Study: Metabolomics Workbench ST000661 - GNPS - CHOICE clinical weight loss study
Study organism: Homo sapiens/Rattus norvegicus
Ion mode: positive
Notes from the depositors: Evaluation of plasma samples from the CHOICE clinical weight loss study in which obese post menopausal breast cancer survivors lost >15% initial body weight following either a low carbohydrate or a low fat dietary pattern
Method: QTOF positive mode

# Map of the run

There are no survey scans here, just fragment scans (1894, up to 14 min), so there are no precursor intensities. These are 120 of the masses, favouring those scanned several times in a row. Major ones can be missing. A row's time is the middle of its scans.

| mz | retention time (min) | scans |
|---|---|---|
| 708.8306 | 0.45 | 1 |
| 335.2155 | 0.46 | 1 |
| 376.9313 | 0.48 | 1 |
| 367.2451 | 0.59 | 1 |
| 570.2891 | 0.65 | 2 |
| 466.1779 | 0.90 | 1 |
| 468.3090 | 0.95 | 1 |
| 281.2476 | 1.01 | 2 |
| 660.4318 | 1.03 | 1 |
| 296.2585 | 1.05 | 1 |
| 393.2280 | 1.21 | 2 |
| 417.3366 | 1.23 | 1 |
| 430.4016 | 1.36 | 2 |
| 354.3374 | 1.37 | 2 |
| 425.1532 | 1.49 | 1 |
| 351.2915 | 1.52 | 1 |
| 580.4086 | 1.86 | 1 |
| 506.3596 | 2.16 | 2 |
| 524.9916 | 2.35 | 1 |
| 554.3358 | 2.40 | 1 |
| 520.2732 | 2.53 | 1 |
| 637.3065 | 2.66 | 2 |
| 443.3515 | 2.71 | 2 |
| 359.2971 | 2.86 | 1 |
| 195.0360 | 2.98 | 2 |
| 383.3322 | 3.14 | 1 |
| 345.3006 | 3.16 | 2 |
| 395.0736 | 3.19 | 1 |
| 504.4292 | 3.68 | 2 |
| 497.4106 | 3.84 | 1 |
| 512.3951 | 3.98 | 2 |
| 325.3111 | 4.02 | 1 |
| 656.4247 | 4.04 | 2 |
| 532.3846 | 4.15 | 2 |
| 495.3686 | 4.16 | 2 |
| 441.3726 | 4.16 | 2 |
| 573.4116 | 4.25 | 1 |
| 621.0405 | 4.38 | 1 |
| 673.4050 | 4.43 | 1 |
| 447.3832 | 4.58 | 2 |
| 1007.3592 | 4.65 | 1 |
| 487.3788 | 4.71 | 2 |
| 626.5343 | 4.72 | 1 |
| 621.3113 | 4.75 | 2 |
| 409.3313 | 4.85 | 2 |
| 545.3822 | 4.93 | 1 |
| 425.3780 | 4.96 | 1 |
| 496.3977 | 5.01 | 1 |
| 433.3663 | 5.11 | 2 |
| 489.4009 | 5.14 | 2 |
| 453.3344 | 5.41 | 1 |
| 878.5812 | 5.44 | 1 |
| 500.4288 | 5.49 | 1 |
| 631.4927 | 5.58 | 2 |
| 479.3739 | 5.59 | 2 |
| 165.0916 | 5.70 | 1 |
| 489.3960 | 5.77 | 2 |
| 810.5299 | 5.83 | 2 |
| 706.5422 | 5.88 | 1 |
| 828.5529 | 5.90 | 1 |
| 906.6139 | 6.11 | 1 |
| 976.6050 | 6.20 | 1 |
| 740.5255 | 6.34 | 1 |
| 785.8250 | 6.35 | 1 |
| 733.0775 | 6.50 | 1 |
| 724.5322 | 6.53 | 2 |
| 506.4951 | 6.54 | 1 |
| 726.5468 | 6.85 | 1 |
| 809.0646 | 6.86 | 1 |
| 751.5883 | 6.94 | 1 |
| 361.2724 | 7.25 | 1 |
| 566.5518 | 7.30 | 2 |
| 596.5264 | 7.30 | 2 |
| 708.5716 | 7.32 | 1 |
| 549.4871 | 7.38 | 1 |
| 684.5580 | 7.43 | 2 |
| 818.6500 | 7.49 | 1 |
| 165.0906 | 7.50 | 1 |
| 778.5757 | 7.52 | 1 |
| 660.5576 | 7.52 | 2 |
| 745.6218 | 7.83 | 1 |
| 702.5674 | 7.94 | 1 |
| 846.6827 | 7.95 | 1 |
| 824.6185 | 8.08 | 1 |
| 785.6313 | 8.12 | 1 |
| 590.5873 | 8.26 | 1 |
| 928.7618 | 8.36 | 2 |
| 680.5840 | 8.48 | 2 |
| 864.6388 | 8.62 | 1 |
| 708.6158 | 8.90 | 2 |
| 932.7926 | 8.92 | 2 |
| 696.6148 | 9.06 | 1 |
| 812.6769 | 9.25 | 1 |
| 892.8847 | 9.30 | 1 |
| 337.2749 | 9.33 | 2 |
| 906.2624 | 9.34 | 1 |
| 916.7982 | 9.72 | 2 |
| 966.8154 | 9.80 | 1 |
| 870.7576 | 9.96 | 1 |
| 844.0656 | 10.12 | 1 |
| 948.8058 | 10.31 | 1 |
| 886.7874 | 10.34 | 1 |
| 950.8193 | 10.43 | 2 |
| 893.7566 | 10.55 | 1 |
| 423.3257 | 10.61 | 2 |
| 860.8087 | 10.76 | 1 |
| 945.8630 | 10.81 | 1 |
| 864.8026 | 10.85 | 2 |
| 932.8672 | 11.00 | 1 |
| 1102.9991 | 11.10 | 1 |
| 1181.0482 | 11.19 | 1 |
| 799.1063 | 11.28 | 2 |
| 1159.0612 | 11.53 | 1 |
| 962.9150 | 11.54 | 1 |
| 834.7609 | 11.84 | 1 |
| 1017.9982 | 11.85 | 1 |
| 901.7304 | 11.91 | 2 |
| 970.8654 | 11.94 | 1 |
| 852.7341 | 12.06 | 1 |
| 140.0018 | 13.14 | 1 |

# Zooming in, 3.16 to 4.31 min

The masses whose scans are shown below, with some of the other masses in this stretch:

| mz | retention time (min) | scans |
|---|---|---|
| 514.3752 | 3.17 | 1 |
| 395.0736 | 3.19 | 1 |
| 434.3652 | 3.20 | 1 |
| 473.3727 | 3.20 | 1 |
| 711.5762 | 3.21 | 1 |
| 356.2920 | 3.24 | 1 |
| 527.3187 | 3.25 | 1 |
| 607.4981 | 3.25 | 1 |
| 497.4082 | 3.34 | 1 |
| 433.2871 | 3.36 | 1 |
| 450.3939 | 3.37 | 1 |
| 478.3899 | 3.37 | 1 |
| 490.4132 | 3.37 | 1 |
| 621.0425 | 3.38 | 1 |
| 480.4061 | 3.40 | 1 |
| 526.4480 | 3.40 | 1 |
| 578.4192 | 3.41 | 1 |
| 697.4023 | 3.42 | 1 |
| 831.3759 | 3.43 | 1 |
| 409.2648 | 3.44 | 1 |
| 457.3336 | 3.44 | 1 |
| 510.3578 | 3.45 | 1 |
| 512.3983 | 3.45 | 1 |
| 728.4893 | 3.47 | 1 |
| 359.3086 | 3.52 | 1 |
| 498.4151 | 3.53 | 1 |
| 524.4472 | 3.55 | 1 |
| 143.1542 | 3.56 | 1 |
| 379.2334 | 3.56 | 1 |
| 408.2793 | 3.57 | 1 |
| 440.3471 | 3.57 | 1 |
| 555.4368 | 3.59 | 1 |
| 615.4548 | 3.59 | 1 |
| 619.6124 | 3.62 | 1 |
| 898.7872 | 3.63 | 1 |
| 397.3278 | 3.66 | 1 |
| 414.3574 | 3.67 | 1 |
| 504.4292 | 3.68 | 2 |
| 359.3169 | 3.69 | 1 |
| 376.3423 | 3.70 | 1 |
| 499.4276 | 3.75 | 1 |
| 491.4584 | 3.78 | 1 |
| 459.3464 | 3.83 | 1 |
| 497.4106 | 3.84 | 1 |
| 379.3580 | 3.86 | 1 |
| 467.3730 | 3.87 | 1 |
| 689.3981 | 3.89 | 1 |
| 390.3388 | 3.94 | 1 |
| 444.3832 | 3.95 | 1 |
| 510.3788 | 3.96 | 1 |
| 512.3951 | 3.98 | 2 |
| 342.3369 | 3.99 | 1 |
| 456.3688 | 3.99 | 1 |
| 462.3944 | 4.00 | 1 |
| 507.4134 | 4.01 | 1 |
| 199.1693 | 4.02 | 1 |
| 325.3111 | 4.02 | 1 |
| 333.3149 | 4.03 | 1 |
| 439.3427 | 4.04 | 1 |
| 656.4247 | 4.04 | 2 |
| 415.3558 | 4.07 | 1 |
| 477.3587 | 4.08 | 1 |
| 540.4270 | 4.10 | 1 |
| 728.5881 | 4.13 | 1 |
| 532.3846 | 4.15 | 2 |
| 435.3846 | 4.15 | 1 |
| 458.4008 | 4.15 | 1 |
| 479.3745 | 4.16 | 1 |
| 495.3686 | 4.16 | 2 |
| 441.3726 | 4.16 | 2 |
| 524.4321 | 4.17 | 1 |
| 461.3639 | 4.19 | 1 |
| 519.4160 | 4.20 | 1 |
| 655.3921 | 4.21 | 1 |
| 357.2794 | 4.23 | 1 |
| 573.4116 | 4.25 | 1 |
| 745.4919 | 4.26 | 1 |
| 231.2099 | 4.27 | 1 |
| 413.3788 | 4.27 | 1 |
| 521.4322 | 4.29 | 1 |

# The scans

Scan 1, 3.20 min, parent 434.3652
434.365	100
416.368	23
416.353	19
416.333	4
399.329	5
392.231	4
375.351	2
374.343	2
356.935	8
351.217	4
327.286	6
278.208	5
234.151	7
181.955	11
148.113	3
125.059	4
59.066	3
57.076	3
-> Tentative composition C27H48NO3+.

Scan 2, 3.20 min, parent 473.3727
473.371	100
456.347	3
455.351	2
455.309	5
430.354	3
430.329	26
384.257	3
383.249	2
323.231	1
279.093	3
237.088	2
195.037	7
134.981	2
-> Precursor loses NH3 to 456.347. Candidate ion formulas, none certain: C24H49N4O5+, score 0.47. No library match.

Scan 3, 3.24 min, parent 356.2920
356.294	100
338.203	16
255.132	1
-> Composition C22H39NNaO+; not identified further. Another ion of the same compound would help confirm this.

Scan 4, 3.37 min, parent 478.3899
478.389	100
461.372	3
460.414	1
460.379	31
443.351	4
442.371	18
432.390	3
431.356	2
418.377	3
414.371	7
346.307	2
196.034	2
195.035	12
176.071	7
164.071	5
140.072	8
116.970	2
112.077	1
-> Composition C29H52NO4+; not identified further. Confidence 0.99.
Peak assignments: 112.077: C6H10NO+ | 140.072: C7H10NO2+ | 164.071: C9H10NO2+ | 176.071: C10H10NO2+ | 431.356: C28H47O3+ | 442.371: C29H48NO2+ | 443.351: C29H47O3+ | 460.379: C29H50NO3+ | 478.389: C29H52NO4+ precursor

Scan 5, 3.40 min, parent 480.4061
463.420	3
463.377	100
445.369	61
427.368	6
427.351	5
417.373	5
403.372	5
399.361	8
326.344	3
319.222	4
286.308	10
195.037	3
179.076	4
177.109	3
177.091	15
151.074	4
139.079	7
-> Likely formula C29H50O4 ([M+NH4]+, ion C29H54NO4+). Confidence 0.96.
Chance of each structure for C29H50O4 [M+NH4]+: CC1=C(CCC(C)(O)CCCC(C)CCCC(C)CCCC(C)C)C(=O)C2(C)OC2(C)C1=O, p=16% | Alpha-Tocospiro A, CC(=O)C1(O)C(C)=C(C)C(=O)C12CCC(C)(CCCC(C)CCCC(C)CCCC(C)C)O2, p=15% | CC1=C(C)C(=O)C2(CCC(C)(O)CCCC(C)CCCC(C)CCCC(C)C)OC2(C)C1=O, p=10% | CC1=C2CCC(C)(CCCC(C)CCCC(C)CCCC(C)C)OC23OC3(C)C(C)(O)C1=O, p=7% | CC(=O)C12OC(C)(CCCC(C)CCCC(C)CCCC(C)C)CCC1(O)C(=O)C(C)=C2C, p=5% | something else, p=47%
Peak assignments: 177.091: C11H13O2+ | 399.361: C28H47O+ | 417.373: C28H49O2+ | 445.369: C29H49O3+ | 463.377: C29H51O4+

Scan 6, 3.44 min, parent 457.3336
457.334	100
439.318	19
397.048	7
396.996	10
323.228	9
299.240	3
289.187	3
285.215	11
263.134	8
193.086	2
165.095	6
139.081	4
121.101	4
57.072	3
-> Tentative composition C29H45O4+.

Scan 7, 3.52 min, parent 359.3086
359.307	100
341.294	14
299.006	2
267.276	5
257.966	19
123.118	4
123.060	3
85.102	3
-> By mass alone: 123.118 C9H15+, 85.102 C6H13+. No formula scored well. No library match.

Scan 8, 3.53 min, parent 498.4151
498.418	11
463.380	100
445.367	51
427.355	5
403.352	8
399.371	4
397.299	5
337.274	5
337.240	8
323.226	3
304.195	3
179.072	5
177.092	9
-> Likely formula C29H52O5 ([M+NH4]+, ion C29H56NO5+). Confidence 0.95.
Peak assignments: 177.092: C11H13O2+ | 337.274: C21H37O3+ | 445.367: C29H49O3+ | 463.380: C29H51O4+ | 498.418: C29H56NO5+ precursor

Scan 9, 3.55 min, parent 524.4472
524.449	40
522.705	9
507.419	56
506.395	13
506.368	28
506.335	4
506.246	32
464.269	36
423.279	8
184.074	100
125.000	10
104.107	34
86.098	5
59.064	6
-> Precursor loses NH3 to 507.419. By mass alone: 104.107 C5H14NO+. No formula scored well. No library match.

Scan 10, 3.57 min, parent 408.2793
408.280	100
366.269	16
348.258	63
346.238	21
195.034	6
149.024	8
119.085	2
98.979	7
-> Precursor loses C2H2O to 366.269, C2H4O2 to 348.258. No formula scored well. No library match.

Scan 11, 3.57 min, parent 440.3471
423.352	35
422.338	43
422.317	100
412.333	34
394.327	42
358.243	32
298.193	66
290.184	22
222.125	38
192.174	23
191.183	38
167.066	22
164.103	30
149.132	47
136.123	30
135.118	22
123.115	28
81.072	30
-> Precursor loses H2O to 422.338. By mass alone: 135.118 C10H15+. Candidate ion formulas, none certain: C24H46N3O4+, score 0.14. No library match.

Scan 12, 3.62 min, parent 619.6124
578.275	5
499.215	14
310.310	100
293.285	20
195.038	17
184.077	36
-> The ion at 310.310 would be the monomer if this is a proton-bound dimer. Candidate ion formulas, none certain: C40H79N2O2+, score 0.29. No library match.

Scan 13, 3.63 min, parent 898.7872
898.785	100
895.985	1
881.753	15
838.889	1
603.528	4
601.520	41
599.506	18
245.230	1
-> Composition C57H104NO6+; not identified further. Confidence 0.99.
Peak assignments: 599.506: C39H67O4+ | 601.520: C39H69O4+ | 898.785: C57H104NO6+ precursor

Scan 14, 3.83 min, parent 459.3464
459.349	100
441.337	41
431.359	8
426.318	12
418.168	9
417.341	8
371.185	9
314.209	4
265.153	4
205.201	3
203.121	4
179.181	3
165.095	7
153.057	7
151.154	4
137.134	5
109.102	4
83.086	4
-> Tentative composition C29H47O4+.

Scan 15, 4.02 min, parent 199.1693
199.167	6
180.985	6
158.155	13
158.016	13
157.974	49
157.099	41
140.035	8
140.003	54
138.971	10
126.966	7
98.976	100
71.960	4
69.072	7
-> Tentative composition C12H23O2+. May be an in-source fragment. Some main peaks are unassigned, so the spectrum may be mixed.

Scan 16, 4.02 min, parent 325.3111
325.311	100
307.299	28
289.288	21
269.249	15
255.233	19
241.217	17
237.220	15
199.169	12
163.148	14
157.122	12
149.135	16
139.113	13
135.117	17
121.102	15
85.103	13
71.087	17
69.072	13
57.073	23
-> Composition C21H41O2+; not identified further. Confidence 0.98.
Peak assignments: 121.102: C9H13+ | 135.117: C10H15+ | 139.113: C9H15O+ | 157.122: C9H17O2+ | 163.148: C12H19+ | 199.169: C12H23O2+ | 241.217: C15H29O2+ | 255.233: C16H31O2+ | 269.249: C17H33O2+ | 289.288: C21H37+ | 307.299: C21H39O+ | 325.311: C21H41O2+ precursor

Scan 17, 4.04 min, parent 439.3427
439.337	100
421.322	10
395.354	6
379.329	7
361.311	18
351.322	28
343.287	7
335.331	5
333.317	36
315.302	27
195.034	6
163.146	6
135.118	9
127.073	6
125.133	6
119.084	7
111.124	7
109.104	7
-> Precursor loses CO2 to 395.354. By mass alone: 135.118 C10H15+, 125.133 C9H17+. No formula scored well. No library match.

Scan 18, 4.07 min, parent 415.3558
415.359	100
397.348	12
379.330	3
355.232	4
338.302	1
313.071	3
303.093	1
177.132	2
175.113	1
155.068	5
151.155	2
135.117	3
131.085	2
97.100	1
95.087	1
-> Tentative composition C28H47O2+. A better scan would help confirm this.

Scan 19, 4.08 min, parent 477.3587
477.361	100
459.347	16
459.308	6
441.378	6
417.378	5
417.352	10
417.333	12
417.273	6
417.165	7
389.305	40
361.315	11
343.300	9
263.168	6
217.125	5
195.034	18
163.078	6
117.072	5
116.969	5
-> Tentative composition C29H49O5+.

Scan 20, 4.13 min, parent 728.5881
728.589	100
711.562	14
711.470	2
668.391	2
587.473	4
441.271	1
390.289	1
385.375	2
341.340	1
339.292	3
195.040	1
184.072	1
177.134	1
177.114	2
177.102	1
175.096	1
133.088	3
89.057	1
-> Tentative composition C38H82NO11+. A better scan would help confirm this. Confidence 0.73.
Peak assignments: 175.096: C8H15O4+ | 339.292: C21H39O3+ | 341.340: C22H45O2+ | 711.562: C38H79O11+ | 728.589: C38H82NO11+ precursor

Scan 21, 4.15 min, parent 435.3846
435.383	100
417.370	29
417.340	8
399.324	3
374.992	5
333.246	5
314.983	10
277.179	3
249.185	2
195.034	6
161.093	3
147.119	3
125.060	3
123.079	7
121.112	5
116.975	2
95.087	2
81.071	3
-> Tentative composition C28H51O3+.

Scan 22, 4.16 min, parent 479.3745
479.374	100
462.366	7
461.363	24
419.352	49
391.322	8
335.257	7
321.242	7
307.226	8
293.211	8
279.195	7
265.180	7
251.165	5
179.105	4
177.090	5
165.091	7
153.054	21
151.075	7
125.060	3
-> Likely formula C29H50O5 ([M+H]+, ion C29H51O5+). Confidence 0.84.
Peak assignments: 125.060: C7H9O2+ | 153.054: C8H9O3+ | 165.091: C10H13O2+ | 177.090: C11H13O2+ | 251.165: C15H23O3+ | 265.180: C16H25O3+ | 279.195: C17H27O3+ | 293.211: C18H29O3+ | 307.226: C19H31O3+ | 321.242: C20H33O3+ | 335.257: C21H35O3+ | 391.322: C25H43O3+ | 419.352: C27H47O3+ | 461.363: C29H49O4+ | 479.374: C29H51O5+ precursor

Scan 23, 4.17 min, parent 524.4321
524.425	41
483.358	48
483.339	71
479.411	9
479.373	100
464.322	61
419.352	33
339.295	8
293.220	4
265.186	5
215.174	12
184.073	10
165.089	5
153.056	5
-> Precursor loses C2H7N to 479.373. By mass alone: 153.056 C8H9O3+. No formula scored well. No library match.

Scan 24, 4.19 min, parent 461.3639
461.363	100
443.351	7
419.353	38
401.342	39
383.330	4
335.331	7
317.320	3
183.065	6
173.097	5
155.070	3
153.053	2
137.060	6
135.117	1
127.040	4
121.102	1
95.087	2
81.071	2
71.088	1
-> Composition C29H49O4+; not identified further. Confidence 0.97.
Peak assignments: 81.071: C6H9+ | 127.040: C6H7O3+ | 137.060: C8H9O2+ | 155.070: C8H11O3+ | 173.097: C12H13O+ | 183.065: C9H11O4+ | 317.320: C23H41+ | 335.331: C23H43O+ | 383.330: C27H43O+ | 401.342: C27H45O2+ | 419.353: C27H47O3+ | 443.351: C29H47O3+ | 461.363: C29H49O4+ precursor

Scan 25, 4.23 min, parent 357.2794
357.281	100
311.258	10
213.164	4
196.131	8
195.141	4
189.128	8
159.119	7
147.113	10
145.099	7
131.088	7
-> Tentative composition C24H37O2+. Another ion of the same compound would help confirm this.

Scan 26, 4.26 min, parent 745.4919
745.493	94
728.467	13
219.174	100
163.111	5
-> [M+NH4]+ of C44H61N3O6; best candidate, uncertain: CC(C)(C)c1cc(Cn2c(=O)n(Cc3cc(C(C)(C)C)c(O)c(C(C)(C)C)c3)c(=O)n(Cc3cc(C(C)(C)C)c(O)c(C(C)(C)C)c3)c2=O)ccc1O. Confidence 0.67.
Chance of each structure for C44H61N3O6 [M+NH4]+: CC(C)(C)c1cc(Cn2c(=O)n(Cc3cc(C(C)(C)C)c(O)c(C(C)(C)C)c3)c(=O)n(Cc3cc(C(C)(C)C)c(O)c(C(C)(C)C)c3)c2=O)ccc1O, p=67% | something else, p=33%
Peak assignments: 219.174: C15H23O+ | 728.467: C44H62N3O6+ | 745.493: C44H65N4O6+ precursor

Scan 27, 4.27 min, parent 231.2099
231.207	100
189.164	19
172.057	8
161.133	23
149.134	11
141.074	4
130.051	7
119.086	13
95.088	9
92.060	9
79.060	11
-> Precursor loses C3H6 to 189.164. By mass alone: 161.133 C12H17+, 119.086 C9H11+. Candidate ion formulas, none certain: C17H27+, score 0.14. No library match.

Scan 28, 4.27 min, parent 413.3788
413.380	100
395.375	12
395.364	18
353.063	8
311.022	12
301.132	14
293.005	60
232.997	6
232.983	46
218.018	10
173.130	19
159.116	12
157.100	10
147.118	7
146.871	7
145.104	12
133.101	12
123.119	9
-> Tentative composition C29H49O+.

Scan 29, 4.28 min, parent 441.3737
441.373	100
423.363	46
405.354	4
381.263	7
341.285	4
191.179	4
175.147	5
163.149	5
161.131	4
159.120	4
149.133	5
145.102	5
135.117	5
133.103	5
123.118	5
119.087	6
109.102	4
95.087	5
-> Composition C30H49O2+; not identified further. Confidence 1.00.
Peak assignments: 109.102: C8H13+ | 123.118: C9H15+ | 135.117: C10H15+ | 145.102: C11H13+ | 149.133: C11H17+ | 163.149: C12H19+ | 191.179: C14H23+ | 341.285: C24H37O+ | 405.354: C30H45+ | 423.363: C30H47O+ | 441.373: C30H49O2+ precursor

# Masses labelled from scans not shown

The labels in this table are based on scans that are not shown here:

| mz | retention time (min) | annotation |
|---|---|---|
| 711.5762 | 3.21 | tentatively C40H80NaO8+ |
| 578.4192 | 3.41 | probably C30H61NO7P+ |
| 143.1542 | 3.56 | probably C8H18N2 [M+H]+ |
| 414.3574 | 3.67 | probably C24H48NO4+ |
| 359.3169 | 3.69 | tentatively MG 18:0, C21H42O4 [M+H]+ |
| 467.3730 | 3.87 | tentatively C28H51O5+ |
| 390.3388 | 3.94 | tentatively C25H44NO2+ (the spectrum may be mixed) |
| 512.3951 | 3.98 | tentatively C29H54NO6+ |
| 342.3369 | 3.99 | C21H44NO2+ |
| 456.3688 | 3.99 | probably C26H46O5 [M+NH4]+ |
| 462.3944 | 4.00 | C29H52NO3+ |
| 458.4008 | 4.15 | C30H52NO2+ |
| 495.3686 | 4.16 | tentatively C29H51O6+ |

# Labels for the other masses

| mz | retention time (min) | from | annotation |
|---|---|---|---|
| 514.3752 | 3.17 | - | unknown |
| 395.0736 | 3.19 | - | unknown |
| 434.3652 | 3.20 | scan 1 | tentatively C27H48NO3+ |
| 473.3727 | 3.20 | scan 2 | unknown |
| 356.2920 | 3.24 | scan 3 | probably C22H39NNaO+ |
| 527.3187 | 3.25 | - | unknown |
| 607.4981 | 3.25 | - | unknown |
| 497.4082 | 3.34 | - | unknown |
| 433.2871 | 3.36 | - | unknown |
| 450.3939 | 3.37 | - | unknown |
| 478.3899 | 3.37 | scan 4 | C29H52NO4+ |
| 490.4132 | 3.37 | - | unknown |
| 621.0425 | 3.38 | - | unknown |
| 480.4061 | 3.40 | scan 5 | probably C29H50O4 [M+NH4]+ |
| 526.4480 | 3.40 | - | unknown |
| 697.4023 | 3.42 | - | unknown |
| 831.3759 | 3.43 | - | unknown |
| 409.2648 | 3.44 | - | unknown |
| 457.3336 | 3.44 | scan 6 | tentatively C29H45O4+ |
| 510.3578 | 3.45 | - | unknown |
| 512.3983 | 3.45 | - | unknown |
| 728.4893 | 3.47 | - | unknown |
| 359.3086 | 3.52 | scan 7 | unknown |
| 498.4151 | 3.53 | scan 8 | probably C29H52O5 [M+NH4]+ |
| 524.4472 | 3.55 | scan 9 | unknown |
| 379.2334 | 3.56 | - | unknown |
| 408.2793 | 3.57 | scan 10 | unknown |
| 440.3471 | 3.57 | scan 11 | unknown |
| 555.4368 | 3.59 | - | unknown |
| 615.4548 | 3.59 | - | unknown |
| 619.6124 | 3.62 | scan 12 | unknown |
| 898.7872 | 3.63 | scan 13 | C57H104NO6+ |
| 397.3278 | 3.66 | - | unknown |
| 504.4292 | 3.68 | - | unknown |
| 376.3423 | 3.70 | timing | probably [M+NH4]+ of the molecule that gives 359.3169 (tentatively MG 18:0) |
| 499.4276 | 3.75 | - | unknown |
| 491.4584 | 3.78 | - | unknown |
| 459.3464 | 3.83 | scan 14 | tentatively C29H47O4+ |
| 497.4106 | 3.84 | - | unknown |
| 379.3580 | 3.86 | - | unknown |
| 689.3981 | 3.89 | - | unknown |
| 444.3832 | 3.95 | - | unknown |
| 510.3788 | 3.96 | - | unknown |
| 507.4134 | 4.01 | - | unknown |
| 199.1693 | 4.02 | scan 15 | tentatively C12H23O2+ (the spectrum may be mixed) |
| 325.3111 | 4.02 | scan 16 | C21H41O2+ |
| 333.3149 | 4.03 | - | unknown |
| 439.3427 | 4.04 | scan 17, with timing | probably [M+H]+ of the molecule that gives 456.3688 (C26H46O5) |
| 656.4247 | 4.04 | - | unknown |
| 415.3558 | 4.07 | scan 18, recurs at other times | tentatively C28H47O2+ (perhaps background, or a peak's tail) |
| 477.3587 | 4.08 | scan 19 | tentatively C29H49O5+ |
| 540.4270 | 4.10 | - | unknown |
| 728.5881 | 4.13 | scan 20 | tentatively C38H82NO11+ |
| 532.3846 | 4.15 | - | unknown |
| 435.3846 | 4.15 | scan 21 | tentatively C28H51O3+ |
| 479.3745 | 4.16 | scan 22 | probably C29H50O5 [M+H]+ |
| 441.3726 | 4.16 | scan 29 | C30H49O2+ |
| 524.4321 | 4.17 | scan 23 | unknown |
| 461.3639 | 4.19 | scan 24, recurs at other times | C29H49O4+ (perhaps background, or a peak's tail) |
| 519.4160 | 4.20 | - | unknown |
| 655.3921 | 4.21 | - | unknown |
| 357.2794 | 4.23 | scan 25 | tentatively C24H37O2+ |
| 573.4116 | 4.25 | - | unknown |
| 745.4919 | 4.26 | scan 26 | tentatively CC(C)(C)c1cc(Cn2c(=O)n(Cc3cc(C(C)(C)C)c(O)c(C(C)(C)C)c3)c(=O)n(Cc3cc(C(C)(C)C)c(O)c(C(C)(C)C)c3)c2=O)ccc1O, C44H61N3O6 [M+NH4]+, usually a lab contaminant |
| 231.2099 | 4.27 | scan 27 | unknown |
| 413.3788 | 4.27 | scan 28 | tentatively C29H49O+ |
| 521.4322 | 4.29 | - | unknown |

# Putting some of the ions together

- At 3.69 min, 2 masses probably come from one molecule, tentatively MG 18:0 (C21H42O4): 359.3169 [M+H]+ and 376.3423 [M+NH4]+.
- At 3.99 min, 2 masses probably come from one molecule, C26H46O5: 456.3688 [M+NH4]+ and 439.3427 [M+H]+.